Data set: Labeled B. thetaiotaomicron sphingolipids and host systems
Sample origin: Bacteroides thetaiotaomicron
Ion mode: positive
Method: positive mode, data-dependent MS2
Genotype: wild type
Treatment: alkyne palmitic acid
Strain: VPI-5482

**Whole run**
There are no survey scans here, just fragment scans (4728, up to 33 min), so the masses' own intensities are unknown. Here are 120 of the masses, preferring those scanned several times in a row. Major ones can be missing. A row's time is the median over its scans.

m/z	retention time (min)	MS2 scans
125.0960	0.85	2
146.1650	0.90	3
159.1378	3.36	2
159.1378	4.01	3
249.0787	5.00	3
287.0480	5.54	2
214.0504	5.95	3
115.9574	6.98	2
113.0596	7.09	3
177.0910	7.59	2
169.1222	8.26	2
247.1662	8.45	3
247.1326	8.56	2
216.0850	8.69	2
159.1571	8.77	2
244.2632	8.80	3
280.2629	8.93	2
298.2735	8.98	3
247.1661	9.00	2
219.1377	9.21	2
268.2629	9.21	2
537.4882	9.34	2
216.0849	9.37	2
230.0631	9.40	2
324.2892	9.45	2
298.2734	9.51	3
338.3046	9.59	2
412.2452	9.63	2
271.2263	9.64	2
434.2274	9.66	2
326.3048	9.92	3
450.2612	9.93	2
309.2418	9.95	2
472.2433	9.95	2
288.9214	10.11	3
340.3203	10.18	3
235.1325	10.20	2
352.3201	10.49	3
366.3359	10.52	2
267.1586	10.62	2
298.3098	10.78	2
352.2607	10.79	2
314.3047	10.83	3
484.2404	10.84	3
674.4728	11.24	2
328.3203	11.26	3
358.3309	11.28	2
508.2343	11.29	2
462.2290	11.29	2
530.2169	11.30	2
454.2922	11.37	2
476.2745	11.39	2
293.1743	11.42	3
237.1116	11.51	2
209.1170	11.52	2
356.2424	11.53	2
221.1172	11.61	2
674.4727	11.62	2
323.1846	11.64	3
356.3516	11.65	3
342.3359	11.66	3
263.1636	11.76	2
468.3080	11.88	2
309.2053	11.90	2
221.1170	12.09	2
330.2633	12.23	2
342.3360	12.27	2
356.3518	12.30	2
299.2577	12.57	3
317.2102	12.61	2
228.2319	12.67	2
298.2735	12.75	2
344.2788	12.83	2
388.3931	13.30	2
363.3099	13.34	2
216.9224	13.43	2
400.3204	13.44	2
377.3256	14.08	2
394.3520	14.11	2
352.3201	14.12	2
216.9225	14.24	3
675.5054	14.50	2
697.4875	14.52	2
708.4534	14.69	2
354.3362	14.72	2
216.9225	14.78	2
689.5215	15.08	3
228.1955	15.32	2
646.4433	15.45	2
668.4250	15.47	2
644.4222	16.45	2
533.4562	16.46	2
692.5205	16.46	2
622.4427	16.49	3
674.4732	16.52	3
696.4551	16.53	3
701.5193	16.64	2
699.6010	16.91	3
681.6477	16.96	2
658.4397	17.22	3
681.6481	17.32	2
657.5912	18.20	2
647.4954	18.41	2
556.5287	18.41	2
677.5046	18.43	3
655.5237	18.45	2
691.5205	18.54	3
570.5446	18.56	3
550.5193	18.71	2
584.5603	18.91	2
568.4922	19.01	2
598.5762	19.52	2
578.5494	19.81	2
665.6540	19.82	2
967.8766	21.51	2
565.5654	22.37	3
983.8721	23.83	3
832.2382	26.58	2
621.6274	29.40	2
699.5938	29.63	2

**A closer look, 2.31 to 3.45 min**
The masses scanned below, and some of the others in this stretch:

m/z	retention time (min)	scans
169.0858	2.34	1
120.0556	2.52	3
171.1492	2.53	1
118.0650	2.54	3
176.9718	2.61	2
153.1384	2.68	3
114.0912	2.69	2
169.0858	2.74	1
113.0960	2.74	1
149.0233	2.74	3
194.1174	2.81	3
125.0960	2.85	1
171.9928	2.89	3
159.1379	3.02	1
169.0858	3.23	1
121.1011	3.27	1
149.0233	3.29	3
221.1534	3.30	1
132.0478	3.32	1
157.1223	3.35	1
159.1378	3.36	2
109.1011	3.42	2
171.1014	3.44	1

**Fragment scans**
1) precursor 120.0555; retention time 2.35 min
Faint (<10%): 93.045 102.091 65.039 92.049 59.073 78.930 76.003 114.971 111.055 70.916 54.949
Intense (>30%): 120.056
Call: Neutral losses: HCN to 93.045. Assigned product ions: 93.045 C5H5N2+, 65.039 C5H5+. Likely formula C6H5N3 ([M+H]+, ion C6H6N3+).

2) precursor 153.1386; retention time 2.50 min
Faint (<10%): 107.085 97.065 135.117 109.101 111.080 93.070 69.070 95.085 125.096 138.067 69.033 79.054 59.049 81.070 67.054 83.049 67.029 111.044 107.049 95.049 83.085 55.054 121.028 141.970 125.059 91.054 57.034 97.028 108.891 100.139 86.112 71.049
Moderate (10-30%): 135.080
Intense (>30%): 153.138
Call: Ion formula probably C9H17N2+.

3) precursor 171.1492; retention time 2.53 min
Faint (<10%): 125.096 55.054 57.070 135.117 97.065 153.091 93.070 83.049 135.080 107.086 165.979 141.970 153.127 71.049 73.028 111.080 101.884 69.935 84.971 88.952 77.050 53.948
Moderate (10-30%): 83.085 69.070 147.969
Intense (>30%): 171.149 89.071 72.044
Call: Tentatively 3-Cyclohexyl-1,1-dimethylurea, CN(C)C(=O)NC1CCCCC1 or a related isomer (C9H18N2O, [M+H]+). Confidence 0.55.
Chance of each structure for C9H18N2O [M+H]+:
3-Cyclohexyl-1,1-dimethylurea, CN(C)C(=O)NC1CCCCC1: 0.29
none of these: 0.71

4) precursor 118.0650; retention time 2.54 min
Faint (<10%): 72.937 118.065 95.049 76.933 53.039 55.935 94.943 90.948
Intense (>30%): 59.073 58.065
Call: Composition C8H8N+; not identified further.

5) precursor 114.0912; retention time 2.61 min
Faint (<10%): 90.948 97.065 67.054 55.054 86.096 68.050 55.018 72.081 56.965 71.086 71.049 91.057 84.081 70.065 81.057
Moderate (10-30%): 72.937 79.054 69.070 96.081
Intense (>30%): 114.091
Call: Neutral losses: NH3 to 97.065, H2O to 96.081, H2O + NH3 to 79.054, CH3NO to 69.070. Peaks explained: 79.054 C6H7+, 69.070 C5H9+. [M+H]+ of C6H11NO; best candidate, uncertain: Caprolactam, OC1=NCCCCC1. Confidence 0.66.
Chance of each structure:
Caprolactam, OC1=NCCCCC1 as [M+H]+: 0.66
Aminocaproic acid, NCCCCCC(=O)O as [M+H-H2O]+: 0.04
none of these: 0.30

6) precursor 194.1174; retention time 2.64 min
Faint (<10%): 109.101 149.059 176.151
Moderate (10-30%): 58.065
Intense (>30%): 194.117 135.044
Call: Neutral losses: C3H9N to 135.044. Tentatively (4-carboxyphenyl)methyl-trimethylazanium, C[N+](C)(C)Cc1ccc(C(=O)O)cc1 or a related isomer (C11H16NO2, [M]+). Confidence 0.52.
Chance of each structure for C11H16NO2 [M]+:
(4-carboxyphenyl)methyl-trimethylazanium, C[N+](C)(C)Cc1ccc(C(=O)O)cc1: 0.34
(3-carboxyphenyl)methyl-trimethylazanium, C[N+](C)(C)Cc1cccc(C(=O)O)c1: 0.06
none of these: 0.60

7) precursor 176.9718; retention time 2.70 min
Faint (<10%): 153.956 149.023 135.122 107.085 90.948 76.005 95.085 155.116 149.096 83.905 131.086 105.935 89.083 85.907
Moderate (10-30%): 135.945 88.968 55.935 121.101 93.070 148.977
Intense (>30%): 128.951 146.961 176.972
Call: Reads as inorganic or metal-containing ion. Confidence 0.80.

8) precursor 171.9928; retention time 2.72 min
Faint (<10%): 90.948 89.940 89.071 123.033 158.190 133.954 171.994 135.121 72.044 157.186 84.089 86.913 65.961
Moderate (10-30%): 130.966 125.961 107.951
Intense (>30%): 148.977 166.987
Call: Reads as inorganic or metal-containing ion. Confidence 0.80.

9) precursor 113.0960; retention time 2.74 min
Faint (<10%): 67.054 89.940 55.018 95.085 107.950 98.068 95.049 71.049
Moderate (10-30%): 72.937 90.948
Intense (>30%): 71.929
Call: Likely formula C7H12O ([M+H]+, ion C7H13O+). Some main peaks are unassigned, so the spectrum may be mixed.

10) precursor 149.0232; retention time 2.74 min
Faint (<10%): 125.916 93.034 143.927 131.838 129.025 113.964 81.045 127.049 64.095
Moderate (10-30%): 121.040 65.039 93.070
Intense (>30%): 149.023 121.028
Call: Neutral losses: CO to 121.028. Composition C8H5O3+; not identified further.

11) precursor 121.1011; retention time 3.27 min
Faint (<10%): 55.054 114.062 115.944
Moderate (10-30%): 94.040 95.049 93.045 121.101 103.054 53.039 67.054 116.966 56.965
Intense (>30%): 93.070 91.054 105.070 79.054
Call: Composition C9H13+; not identified further. Confidence 1.00.

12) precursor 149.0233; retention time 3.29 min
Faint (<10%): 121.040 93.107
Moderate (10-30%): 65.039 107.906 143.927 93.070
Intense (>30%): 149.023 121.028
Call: Fragment formulas: 121.028 C7H5O2+, 65.039 C5H5+. Composition C8H5O3+; not identified further. Confidence 1.00.

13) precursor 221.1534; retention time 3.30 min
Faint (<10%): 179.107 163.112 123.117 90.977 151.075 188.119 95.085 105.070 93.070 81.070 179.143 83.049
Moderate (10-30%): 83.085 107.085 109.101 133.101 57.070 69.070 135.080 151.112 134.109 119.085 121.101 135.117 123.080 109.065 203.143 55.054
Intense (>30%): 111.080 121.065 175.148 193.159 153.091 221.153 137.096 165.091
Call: Composition C14H21O2+; not identified further. Confidence 1.00.

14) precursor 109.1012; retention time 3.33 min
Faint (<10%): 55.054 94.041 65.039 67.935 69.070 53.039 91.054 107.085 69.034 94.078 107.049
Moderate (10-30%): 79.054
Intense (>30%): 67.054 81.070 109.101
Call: Fragment formulas: 81.070 C6H9+, 79.054 C6H7+, 67.054 C5H7+. Composition C8H13+; not identified further. Confidence 1.00.

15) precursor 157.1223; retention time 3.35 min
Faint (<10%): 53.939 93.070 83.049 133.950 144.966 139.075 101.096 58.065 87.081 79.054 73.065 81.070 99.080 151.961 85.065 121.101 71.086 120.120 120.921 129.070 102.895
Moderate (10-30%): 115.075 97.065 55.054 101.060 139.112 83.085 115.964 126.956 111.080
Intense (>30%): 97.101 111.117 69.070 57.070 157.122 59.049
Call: Likely formula C9H16O2 ([M+H]+, ion C9H17O2+). Confidence 0.93.

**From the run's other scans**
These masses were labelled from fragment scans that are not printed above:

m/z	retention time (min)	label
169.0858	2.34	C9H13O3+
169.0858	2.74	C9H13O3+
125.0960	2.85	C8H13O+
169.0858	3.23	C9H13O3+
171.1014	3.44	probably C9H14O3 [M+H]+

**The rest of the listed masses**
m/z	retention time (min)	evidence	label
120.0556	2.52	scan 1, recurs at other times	probably C6H5N3 [M+H]+ (perhaps background, or a peak's tail)
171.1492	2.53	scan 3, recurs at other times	tentatively 3-Cyclohexyl-1,1-dimethylurea or an isomer, C9H18N2O [M+H]+ (perhaps background, or a peak's tail)
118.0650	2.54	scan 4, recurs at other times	probably C8H8N+ (perhaps background, or a peak's tail)
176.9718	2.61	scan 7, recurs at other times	probably an inorganic or metal-containing ion (perhaps background, or a peak's tail)
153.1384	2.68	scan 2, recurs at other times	tentatively C9H17N2+ (perhaps background, or a peak's tail)
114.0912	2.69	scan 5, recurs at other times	tentatively Caprolactam, C6H11NO [M+H]+, usually a lab contaminant (perhaps background, or a peak's tail)
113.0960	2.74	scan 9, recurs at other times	probably C7H12O [M+H]+ (the spectrum may be mixed) (perhaps background, or a peak's tail)
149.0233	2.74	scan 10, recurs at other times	probably C8H5O3+ (perhaps background, or a peak's tail)
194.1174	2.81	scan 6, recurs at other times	tentatively (4-carboxyphenyl)methyl-trimethylazanium or an isomer, C11H16NO2 [M]+, usually a lab contaminant (perhaps background, or a peak's tail)
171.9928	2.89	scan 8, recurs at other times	probably an inorganic or metal-containing ion (perhaps background, or a peak's tail)
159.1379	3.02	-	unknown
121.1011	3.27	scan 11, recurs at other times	C9H13+ (perhaps background, or a peak's tail)
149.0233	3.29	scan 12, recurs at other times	C8H5O3+ (perhaps background, or a peak's tail)
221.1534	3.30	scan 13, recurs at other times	C14H21O2+ (perhaps background, or a peak's tail)
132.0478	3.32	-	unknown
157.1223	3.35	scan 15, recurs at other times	probably C9H16O2 [M+H]+ (perhaps background, or a peak's tail)
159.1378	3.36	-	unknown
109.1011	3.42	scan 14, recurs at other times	C8H13+ (perhaps background, or a peak's tail)